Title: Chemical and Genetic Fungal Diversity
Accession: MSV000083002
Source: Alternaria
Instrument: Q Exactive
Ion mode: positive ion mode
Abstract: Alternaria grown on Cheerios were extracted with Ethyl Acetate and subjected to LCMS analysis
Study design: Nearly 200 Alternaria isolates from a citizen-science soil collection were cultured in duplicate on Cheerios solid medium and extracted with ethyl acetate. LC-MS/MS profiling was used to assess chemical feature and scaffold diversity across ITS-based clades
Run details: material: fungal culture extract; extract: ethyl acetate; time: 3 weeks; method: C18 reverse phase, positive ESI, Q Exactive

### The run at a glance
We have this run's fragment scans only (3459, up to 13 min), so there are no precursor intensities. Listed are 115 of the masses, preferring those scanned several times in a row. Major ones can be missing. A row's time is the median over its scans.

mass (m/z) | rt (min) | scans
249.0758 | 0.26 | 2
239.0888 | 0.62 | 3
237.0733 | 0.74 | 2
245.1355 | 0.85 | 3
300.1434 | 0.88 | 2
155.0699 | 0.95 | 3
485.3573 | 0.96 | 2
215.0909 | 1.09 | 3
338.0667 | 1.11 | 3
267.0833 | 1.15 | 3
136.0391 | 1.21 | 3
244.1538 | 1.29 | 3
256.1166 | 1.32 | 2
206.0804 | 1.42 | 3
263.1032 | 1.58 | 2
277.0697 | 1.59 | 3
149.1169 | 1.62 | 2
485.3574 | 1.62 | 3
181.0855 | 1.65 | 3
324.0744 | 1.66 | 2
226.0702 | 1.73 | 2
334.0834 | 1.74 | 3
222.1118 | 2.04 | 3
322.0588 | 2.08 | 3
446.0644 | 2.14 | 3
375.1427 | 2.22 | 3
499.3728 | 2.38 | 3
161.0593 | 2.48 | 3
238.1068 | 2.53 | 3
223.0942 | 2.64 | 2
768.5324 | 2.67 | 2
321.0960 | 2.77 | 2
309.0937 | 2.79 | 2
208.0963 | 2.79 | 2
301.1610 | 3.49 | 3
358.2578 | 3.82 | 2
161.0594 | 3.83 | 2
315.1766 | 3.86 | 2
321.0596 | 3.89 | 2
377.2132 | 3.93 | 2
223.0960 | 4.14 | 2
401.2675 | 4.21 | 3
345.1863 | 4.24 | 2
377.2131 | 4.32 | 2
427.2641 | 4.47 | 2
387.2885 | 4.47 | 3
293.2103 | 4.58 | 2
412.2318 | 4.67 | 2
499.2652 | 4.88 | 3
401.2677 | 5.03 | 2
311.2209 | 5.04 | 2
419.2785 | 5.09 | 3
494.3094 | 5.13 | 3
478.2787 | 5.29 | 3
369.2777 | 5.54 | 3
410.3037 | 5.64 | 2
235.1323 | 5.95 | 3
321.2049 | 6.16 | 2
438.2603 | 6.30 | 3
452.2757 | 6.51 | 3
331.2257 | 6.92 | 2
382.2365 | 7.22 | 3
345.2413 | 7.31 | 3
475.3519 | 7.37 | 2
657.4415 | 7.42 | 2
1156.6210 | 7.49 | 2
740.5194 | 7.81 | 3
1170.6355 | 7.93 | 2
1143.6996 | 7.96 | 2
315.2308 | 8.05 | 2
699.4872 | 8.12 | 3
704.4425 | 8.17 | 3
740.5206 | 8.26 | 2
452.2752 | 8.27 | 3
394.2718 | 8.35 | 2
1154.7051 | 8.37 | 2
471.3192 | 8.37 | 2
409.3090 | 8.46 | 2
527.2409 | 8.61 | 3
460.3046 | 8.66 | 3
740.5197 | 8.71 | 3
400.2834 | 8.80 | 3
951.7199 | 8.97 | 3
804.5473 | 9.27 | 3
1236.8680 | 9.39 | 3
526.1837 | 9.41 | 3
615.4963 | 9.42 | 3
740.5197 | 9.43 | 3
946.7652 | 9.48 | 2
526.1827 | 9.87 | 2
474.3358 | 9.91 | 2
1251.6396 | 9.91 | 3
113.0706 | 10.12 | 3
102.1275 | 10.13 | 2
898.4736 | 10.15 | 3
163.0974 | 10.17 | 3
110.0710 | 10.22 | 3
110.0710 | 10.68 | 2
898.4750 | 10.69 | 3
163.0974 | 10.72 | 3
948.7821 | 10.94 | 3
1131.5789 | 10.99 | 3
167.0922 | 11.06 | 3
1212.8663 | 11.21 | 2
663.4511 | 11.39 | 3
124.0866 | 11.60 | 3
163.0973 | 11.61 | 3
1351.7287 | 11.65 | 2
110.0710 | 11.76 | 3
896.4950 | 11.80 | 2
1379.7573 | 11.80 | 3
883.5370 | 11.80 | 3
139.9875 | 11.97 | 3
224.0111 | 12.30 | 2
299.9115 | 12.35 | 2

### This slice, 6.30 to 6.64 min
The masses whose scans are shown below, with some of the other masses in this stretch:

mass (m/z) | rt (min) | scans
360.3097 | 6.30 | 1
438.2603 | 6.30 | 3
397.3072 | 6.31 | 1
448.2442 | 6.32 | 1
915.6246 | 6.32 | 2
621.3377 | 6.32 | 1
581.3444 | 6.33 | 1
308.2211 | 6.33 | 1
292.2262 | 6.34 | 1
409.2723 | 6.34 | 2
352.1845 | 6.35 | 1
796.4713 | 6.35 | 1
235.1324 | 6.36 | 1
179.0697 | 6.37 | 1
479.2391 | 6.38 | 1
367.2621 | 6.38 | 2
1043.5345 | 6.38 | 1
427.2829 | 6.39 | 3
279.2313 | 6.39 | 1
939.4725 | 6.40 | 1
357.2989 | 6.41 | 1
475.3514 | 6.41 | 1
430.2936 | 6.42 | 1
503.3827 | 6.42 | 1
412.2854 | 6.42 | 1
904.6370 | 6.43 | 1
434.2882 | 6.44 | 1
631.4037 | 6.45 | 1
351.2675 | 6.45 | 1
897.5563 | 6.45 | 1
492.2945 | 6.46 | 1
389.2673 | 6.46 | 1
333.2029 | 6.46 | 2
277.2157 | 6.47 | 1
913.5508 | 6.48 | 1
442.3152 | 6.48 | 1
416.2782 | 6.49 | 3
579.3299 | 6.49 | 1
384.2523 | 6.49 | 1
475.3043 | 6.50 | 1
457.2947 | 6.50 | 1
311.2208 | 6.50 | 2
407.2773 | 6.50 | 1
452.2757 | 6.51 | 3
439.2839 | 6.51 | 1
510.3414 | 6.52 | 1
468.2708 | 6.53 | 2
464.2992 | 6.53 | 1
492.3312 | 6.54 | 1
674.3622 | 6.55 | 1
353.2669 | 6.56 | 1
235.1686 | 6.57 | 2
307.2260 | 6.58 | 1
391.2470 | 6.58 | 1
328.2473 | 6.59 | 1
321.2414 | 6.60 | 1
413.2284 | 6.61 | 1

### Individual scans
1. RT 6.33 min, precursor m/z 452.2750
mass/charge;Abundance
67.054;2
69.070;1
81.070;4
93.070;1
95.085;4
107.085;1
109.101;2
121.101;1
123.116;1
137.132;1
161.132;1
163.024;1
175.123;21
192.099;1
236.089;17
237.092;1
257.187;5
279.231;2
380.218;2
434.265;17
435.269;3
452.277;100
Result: Composition C26H39NNaO4+; not identified further.
Peak formulas, by exact mass: 67.054: C5H7+ | 69.070: C5H9+ | 81.070: C6H9+ | 95.085: C7H11+ | 107.085: C8H11+ | 109.101: C8H13+ | 123.116: C9H15+ | 137.132: C10H17+ | 161.132: C12H17+ | 192.099: C9H15NNaO2+ | 236.089: C10H15NNaO4+ | 257.187: C16H26NaO+ | 279.231: C18H31O2+ | 380.218: C22H31NNaO3+ (loss of C4H8O) | 434.265: C26H37NNaO3+ (loss of H2O) | 452.277: C26H39NNaO4+ (precursor)

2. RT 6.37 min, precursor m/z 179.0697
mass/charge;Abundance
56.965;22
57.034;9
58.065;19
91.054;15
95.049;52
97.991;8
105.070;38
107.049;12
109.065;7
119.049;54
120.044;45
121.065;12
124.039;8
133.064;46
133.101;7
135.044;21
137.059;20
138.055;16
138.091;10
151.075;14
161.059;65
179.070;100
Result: Likely formula C10H10O3 ([M+H]+, ion C10H11O3+).
Peak formulas, by exact mass: 57.034: C3H5O+ | 91.054: C7H7+ (loss of C3H4O3) | 95.049: C6H7O+ (loss of C4H4O2) | 105.070: C8H9+ (loss of C2H2O3) | 107.049: C7H7O+ (loss of C3H4O2) | 109.065: C7H9O+ (loss of C3H2O2) | 119.049: C8H7O+ (loss of C2H4O2) | 121.065: C8H9O+ (loss of C2H2O2) | 133.064: C9H9O+ (loss of CH2O2) | 135.044: C8H7O2+ (loss of C2H4O) | 137.059: C8H9O2+ (loss of C2H2O) | 151.075: C9H11O2+ (loss of CO) | 161.059: C10H9O2+ (loss of H2O) | 179.070: C10H11O3+ (precursor)

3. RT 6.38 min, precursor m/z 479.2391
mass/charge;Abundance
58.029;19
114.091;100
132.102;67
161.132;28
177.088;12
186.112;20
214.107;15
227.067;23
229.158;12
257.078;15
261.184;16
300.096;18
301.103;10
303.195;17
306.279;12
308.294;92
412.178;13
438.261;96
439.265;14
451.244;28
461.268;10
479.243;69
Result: Precursor loses CO to 451.244. Small ions: 161.132 C12H17+, 132.102 C6H14NO2+, 114.091 C6H12NO+, 58.029 C2H4NO+.

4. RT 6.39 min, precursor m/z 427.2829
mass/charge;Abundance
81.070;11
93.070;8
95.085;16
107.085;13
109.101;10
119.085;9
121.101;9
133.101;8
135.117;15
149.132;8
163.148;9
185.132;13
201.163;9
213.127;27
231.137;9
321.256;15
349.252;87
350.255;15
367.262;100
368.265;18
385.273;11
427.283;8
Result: Composition C27H39O4+; not identified further.
Peak formulas, by exact mass: 81.070: C6H9+ | 93.070: C7H9+ | 95.085: C7H11+ | 107.085: C8H11+ | 109.101: C8H13+ | 119.085: C9H11+ | 121.101: C9H13+ | 133.101: C10H13+ | 135.117: C10H15+ | 149.132: C11H17+ | 163.148: C12H19+ | 185.132: C14H17+ | 201.163: C15H21+ | 213.127: C15H17O+ | 231.137: C15H19O2+ | 321.256: C24H33+ | 349.252: C25H33O+ (loss of C2H6O3) | 367.262: C25H35O2+ (loss of C2H4O2) | 385.273: C25H37O3+ (loss of C2H2O) | 427.283: C27H39O4+ (precursor)

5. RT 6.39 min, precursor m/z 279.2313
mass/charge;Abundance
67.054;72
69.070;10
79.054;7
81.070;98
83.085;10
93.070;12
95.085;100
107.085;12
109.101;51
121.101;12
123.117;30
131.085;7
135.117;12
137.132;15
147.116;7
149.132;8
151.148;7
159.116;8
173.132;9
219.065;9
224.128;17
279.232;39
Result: Composition C18H31O2+; not identified further. Class: Fatty Acyls.
Peak formulas, by exact mass: 67.054: C5H7+ | 69.070: C5H9+ | 79.054: C6H7+ | 81.070: C6H9+ | 83.085: C6H11+ | 93.070: C7H9+ | 95.085: C7H11+ | 107.085: C8H11+ | 109.101: C8H13+ | 121.101: C9H13+ | 123.117: C9H15+ | 131.085: C10H11+ | 135.117: C10H15+ | 137.132: C10H17+ | 147.116: C11H15+ | 149.132: C11H17+ | 151.148: C11H19+ | 279.232: C18H31O2+ (precursor)

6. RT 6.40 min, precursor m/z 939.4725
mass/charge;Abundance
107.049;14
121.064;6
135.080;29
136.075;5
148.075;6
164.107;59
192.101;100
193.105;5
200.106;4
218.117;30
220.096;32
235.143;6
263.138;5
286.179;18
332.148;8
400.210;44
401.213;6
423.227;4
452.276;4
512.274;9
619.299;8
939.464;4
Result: Small ions: 164.107 C10H14NO+, 135.080 C9H11O+, 121.064 C8H9O+, 107.049 C7H7O+.

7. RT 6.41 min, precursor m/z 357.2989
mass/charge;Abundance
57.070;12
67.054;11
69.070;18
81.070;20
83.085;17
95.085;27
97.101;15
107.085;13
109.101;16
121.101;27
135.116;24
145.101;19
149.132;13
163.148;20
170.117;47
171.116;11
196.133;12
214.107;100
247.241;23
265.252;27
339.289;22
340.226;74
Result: Composition C21H41O4+; not identified further. Class: Glycerolipids.
Peak formulas, by exact mass: 57.070: C4H9+ | 67.054: C5H7+ | 69.070: C5H9+ | 81.070: C6H9+ | 83.085: C6H11+ | 95.085: C7H11+ | 97.101: C7H13+ | 107.085: C8H11+ | 109.101: C8H13+ | 121.101: C9H13+ | 135.116: C10H15+ | 145.101: C11H13+ | 149.132: C11H17+ | 163.148: C12H19+ | 171.116: C13H15+ | 247.241: C18H31+ | 265.252: C18H33O+ (loss of C3H8O3) | 339.289: C21H39O3+ (loss of H2O)

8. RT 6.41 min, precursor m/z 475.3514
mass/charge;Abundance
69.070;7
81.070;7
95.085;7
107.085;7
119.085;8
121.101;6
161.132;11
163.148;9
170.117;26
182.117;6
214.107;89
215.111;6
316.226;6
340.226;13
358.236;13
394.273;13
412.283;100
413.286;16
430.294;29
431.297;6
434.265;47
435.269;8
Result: Precursor loses C2H7N to 430.294. Small ions: 170.117 C9H16NO2+, 163.148 C12H19+, 161.132 C12H17+, 121.101 C9H13+, 119.085 C9H11+, 107.085 C8H11+, 95.085 C7H11+, 81.070 C6H9+, 69.070 C5H9+.

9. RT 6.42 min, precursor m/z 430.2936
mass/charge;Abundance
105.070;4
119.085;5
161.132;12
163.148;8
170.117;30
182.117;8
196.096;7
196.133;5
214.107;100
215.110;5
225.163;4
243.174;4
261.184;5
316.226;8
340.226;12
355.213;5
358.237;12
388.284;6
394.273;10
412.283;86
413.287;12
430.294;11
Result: Level 2: C26H39NO4 | [M+H]+ | CCC(C)c1c(O)c(C(=O)C2C3C(C)CC(C)CC3C=CC2C2(C)OC2C)c(O)n1C.
Peak formulas, by exact mass: 105.070: C8H9+ | 119.085: C9H11+ | 161.132: C12H17+ | 163.148: C12H19+ | 170.117: C9H16NO2+ | 182.117: C10H16NO2+ | 196.096: C10H14NO3+ | 196.133: C11H18NO2+ | 214.107: C10H16NO4+ | 225.163: C17H21+ | 243.174: C17H23O+ | 261.184: C17H25O2+ | 316.226: C20H30NO2+ | 340.226: C22H30NO2+ (loss of C4H10O2) | 358.237: C22H32NO3+ (loss of C4H8O) | 388.284: C24H38NO3+ (loss of C2H2O) | 394.273: C26H36NO2+ (loss of 2 H2O) | 412.283: C26H38NO3+ (loss of H2O) | 430.294: C26H40NO4+ (precursor)

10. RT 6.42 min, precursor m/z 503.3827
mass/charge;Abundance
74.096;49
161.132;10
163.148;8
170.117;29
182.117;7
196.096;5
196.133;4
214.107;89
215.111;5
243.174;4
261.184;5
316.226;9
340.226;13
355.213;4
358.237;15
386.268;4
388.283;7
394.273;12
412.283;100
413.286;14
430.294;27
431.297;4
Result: Tentative formulas, best first: C30H51N2O4+, score 0.22. Small ions: 170.117 C9H16NO2+, 163.148 C12H19+, 161.132 C12H17+, 74.096 C4H12N+.

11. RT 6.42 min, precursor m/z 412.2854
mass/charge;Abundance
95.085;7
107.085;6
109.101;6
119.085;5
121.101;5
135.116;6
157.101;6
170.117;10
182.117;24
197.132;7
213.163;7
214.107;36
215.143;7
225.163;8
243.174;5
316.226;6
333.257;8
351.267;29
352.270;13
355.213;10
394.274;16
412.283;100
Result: Small ions: 170.117 C9H16NO2+, 157.101 C12H13+, 135.116 C10H15+, 121.101 C9H13+, 119.085 C9H11+, 109.101 C8H13+, 107.085 C8H11+, 95.085 C7H11+.

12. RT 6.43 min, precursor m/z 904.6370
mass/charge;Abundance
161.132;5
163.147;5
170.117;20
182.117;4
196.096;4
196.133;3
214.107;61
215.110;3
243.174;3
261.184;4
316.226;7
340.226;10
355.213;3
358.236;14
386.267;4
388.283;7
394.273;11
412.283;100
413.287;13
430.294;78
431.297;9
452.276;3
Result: Small ions: 170.117 C9H16NO2+, 161.132 C12H17+.

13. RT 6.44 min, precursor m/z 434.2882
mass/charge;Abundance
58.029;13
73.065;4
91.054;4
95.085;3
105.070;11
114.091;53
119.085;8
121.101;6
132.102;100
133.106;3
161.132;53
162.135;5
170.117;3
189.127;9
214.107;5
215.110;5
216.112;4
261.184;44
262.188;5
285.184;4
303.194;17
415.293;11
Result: Likely formula C25H39NO5 ([M+H]+, ion C25H40NO5+). This scan alone may not settle the call.
Peak formulas, by exact mass: 58.029: C2H4NO+ | 73.065: C4H9O+ | 105.070: C8H9+ | 114.091: C6H12NO+ | 119.085: C9H11+ | 121.101: C9H13+ | 132.102: C6H14NO2+ | 161.132: C12H17+ | 189.127: C13H17O+ | 214.107: C10H16NO4+ | 261.184: C17H25O2+ | 285.184: C19H25O2+ | 303.194: C19H27O3+

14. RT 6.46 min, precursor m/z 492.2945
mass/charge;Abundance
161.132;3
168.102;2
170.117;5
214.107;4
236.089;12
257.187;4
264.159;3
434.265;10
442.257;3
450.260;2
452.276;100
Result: Best ion formula, uncertain: C27H42NO7+. Another ion of the same compound would help confirm this.
Peak formulas, by exact mass: 170.117: C9H16NO2+ | 214.107: C10H16NO4+ | 434.265: C25H38O6+• | 452.276: C25H40O7+•

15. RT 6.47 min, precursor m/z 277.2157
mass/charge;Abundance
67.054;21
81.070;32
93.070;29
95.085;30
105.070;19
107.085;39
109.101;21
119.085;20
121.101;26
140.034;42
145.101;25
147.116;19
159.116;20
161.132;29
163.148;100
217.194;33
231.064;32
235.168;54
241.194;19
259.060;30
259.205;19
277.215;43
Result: Composition C18H29O2+; not identified further. May be an in-source fragment.
Peak formulas, by exact mass: 67.054: C5H7+ | 81.070: C6H9+ | 93.070: C7H9+ | 95.085: C7H11+ | 105.070: C8H9+ | 107.085: C8H11+ | 109.101: C8H13+ | 119.085: C9H11+ | 121.101: C9H13+ | 145.101: C11H13+ | 147.116: C11H15+ | 159.116: C12H15+ | 161.132: C12H17+ | 163.148: C12H19+ | 217.194: C16H25+ (loss of C2H4O2) | 235.168: C15H23O2+ (loss of C3H6) | 241.194: C18H25+ (loss of 2 H2O) | 259.205: C18H27O+ (loss of H2O) | 277.215: C18H29O2+ (precursor)

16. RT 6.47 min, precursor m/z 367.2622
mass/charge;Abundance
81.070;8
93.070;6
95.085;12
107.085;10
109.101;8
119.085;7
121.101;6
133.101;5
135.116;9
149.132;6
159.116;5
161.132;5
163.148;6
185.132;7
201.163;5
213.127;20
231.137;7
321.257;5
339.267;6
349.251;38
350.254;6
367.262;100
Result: Composition C25H35O2+; not identified further. Class: Prenol lipids.
Peak formulas, by exact mass: 81.070: C6H9+ | 93.070: C7H9+ | 95.085: C7H11+ | 107.085: C8H11+ | 109.101: C8H13+ | 119.085: C9H11+ | 121.101: C9H13+ | 133.101: C10H13+ | 135.116: C10H15+ | 149.132: C11H17+ | 159.116: C12H15+ | 161.132: C12H17+ | 163.148: C12H19+ | 185.132: C14H17+ | 201.163: C15H21+ | 213.127: C15H17O+ | 231.137: C15H19O2+ | 321.257: C24H33+ (loss of CH2O2) | 339.267: C24H35O+ (loss of CO) | 349.251: C25H33O+ (loss of H2O) | 367.262: C25H35O2+ (precursor)

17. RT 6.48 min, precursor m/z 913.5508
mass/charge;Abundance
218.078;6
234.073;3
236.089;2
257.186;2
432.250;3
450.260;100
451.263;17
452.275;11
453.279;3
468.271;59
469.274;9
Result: Best ion formula, uncertain: C52H78N2NaO10+.
Peak formulas, by exact mass: 218.078: C10H13NNaO3+ | 450.260: C26H37NNaO4+ | 452.275: C26H39NNaO4+ | 468.271: C26H39NNaO5+

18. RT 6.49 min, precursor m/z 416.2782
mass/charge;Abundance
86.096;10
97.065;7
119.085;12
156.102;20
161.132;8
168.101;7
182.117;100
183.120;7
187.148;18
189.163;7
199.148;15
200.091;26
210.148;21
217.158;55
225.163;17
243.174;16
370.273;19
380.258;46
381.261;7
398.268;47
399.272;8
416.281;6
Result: Composition C25H38NO4+; not identified further.
Peak formulas, by exact mass: 86.096: C5H12N+ | 97.065: C6H9O+ | 119.085: C9H11+ | 156.102: C8H14NO2+ | 161.132: C12H17+ | 168.101: C9H14NO2+ | 182.117: C10H16NO2+ | 187.148: C14H19+ | 189.163: C14H21+ | 199.148: C15H19+ | 200.091: C9H14NO4+ | 210.148: C12H20NO2+ | 217.158: C15H21O+ | 225.163: C17H21+ | 243.174: C17H23O+ | 370.273: C24H36NO2+ (loss of CH2O2) | 380.258: C25H34NO2+ (loss of 2 H2O) | 398.268: C25H36NO3+ (loss of H2O) | 416.281: C25H38NO4+ (precursor)

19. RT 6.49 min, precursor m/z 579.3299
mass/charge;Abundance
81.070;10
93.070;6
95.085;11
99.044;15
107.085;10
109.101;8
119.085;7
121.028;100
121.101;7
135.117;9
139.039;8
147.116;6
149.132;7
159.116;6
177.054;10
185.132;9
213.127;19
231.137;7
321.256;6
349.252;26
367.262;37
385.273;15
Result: Best ion formula, uncertain: C35H47O7+.
Peak formulas, by exact mass: 81.070: C6H9+ | 93.070: C7H9+ | 95.085: C7H11+ | 99.044: C5H7O2+ | 107.085: C8H11+ | 109.101: C8H13+ | 119.085: C9H11+ | 121.028: C7H5O2+ | 121.101: C9H13+ | 135.117: C10H15+ | 139.039: C7H7O3+ | 147.116: C11H15+ | 149.132: C11H17+ | 159.116: C12H15+ | 177.054: C10H9O3+ | 185.132: C14H17+ | 213.127: C15H17O+ | 231.137: C15H19O2+ | 321.256: C24H33+ | 349.252: C25H33O+ | 367.262: C25H35O2+ | 385.273: C25H37O3+

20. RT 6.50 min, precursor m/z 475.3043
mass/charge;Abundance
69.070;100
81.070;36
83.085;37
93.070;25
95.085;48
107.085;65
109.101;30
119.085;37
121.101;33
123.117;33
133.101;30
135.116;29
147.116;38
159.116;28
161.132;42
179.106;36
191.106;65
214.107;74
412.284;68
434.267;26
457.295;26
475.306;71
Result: Best ion formula, uncertain: C28H43O6+.
Peak formulas, by exact mass: 69.070: C5H9+ | 81.070: C6H9+ | 83.085: C6H11+ | 93.070: C7H9+ | 95.085: C7H11+ | 107.085: C8H11+ | 109.101: C8H13+ | 119.085: C9H11+ | 121.101: C9H13+ | 123.117: C9H15+ | 133.101: C10H13+ | 135.116: C10H15+ | 147.116: C11H15+ | 159.116: C12H15+ | 161.132: C12H17+ | 179.106: C11H15O2+ | 191.106: C12H15O2+ | 434.267: C25H38O6+• | 457.295: C28H41O5+ (loss of H2O) | 475.306: C28H43O6+ (precursor)

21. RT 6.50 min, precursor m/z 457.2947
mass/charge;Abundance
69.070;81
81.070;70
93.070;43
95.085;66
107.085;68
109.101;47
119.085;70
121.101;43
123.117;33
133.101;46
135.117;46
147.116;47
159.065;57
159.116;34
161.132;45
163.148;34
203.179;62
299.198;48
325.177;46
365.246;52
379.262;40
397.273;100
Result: Composition C28H41O5+; not identified further. This scan alone may not settle the call.
Peak formulas, by exact mass: 69.070: C5H9+ | 81.070: C6H9+ | 93.070: C7H9+ | 95.085: C7H11+ | 107.085: C8H11+ | 109.101: C8H13+ | 119.085: C9H11+ | 121.101: C9H13+ | 123.117: C9H15+ | 133.101: C10H13+ | 135.117: C10H15+ | 147.116: C11H15+ | 159.065: C7H11O4+ | 159.116: C12H15+ | 161.132: C12H17+ | 163.148: C12H19+ | 203.179: C15H23+ | 365.246: C25H33O2+ (loss of C3H8O3) | 379.262: C26H35O2+ (loss of C2H6O3) | 397.273: C26H37O3+ (loss of C2H4O2)

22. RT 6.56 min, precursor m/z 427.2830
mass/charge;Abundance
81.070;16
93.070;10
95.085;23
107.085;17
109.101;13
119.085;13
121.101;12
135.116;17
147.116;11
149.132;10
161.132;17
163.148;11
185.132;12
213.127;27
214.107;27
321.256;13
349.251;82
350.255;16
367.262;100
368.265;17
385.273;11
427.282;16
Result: Composition C27H39O4+; not identified further.
Peak formulas, by exact mass: 81.070: C6H9+ | 93.070: C7H9+ | 95.085: C7H11+ | 107.085: C8H11+ | 109.101: C8H13+ | 119.085: C9H11+ | 121.101: C9H13+ | 135.116: C10H15+ | 147.116: C11H15+ | 149.132: C11H17+ | 161.132: C12H17+ | 163.148: C12H19+ | 185.132: C14H17+ | 213.127: C15H17O+ | 321.256: C24H33+ | 349.251: C25H33O+ (loss of C2H6O3) | 367.262: C25H35O2+ (loss of C2H4O2) | 385.273: C25H37O3+ (loss of C2H2O) | 427.282: C27H39O4+ (precursor)

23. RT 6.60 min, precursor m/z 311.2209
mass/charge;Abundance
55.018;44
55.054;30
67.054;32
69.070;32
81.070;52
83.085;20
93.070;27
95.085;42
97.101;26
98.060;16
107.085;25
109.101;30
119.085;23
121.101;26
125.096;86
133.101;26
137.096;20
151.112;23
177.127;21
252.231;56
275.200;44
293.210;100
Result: Composition C18H31O4+; not identified further.
Peak formulas, by exact mass: 55.018: C3H3O+ | 55.054: C4H7+ | 67.054: C5H7+ | 69.070: C5H9+ | 81.070: C6H9+ | 83.085: C6H11+ | 93.070: C7H9+ | 95.085: C7H11+ | 97.101: C7H13+ | 107.085: C8H11+ | 109.101: C8H13+ | 119.085: C9H11+ | 121.101: C9H13+ | 125.096: C8H13O+ | 133.101: C10H13+ | 137.096: C9H13O+ | 151.112: C10H15O+ | 177.127: C12H17O+ | 275.200: C18H27O2+ (loss of 2 H2O) | 293.210: C18H29O3+ (loss of H2O)

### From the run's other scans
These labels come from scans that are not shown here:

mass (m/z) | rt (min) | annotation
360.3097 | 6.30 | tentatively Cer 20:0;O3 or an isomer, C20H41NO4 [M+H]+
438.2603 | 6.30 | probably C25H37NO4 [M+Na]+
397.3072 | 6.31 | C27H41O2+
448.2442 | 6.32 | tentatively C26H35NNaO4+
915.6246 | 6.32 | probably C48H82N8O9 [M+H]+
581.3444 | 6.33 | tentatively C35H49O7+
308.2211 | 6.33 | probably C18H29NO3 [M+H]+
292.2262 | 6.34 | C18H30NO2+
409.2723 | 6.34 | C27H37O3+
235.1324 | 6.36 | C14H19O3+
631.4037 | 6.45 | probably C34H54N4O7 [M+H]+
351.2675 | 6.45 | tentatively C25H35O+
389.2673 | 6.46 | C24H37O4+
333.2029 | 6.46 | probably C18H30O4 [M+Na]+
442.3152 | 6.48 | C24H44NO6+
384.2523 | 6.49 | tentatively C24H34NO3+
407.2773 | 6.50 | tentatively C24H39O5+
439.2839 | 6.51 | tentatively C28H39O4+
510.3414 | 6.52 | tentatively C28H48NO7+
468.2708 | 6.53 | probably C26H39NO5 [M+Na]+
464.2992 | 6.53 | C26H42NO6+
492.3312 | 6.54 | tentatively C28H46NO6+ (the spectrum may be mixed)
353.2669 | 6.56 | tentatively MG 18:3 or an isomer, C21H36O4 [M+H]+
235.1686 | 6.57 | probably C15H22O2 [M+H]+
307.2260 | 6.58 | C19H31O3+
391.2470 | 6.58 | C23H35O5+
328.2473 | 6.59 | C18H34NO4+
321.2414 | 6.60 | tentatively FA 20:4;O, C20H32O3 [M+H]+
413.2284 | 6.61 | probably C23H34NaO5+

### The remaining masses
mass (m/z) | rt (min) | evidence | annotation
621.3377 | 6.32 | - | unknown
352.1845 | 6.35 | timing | probably [M+2Na-H]+ of the molecule that gives 308.2211 (C18H29NO3)
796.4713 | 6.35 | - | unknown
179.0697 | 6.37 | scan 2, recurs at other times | probably C10H10O3 [M+H]+ (perhaps background, or a peak's tail)
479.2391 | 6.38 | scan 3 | unknown
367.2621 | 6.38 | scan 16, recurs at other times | C25H35O2+ (perhaps background, or a peak's tail)
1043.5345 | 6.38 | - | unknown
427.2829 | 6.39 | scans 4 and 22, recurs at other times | C27H39O4+ (perhaps background, or a peak's tail)
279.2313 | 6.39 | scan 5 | C18H31O2+
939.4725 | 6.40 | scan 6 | unknown
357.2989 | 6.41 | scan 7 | C21H41O4+
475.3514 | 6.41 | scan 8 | unknown
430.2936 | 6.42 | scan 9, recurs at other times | putatively CCC(C)c1c(O)c(C(=O)C2C3C(C)CC(C)CC3C=CC2C2(C)OC2C)c(O)n1C, C26H39NO4 [M+H]+ (perhaps background, or a peak's tail)
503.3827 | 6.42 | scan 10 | unknown
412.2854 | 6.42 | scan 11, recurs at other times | unknown (perhaps background, or a peak's tail)
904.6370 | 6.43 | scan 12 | unknown
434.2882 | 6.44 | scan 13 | probably C25H39NO5 [M+H]+
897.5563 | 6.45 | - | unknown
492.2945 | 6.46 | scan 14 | tentatively C27H42NO7+
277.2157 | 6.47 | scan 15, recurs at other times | C18H29O2+ (perhaps background, or a peak's tail)
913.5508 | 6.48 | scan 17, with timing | probably [2M+Na]+ of the molecule that gives 468.2708 (C26H39NO5)
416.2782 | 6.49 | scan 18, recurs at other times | C25H38NO4+ (perhaps background, or a peak's tail)
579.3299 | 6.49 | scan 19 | tentatively C35H47O7+
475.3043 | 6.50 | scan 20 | tentatively C28H43O6+
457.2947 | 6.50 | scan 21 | probably C28H41O5+
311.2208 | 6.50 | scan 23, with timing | probably [M+H]+ of the molecule that gives 333.2029 (C18H30O4)
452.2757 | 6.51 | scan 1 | C26H39NNaO4+
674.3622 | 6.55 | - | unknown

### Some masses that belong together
- At 6.33 min, 2 masses probably come from one molecule, C18H29NO3: 308.2211 [M+H]+ and 352.1845 [M+2Na-H]+.
- At 6.46 min, 2 masses probably come from one molecule, C18H30O4: 333.2029 [M+Na]+ and 311.2208 [M+H]+.
- At 6.53 min, 2 masses probably come from one molecule, C26H39NO5: 468.2708 [M+Na]+ and 913.5508 [2M+Na]+.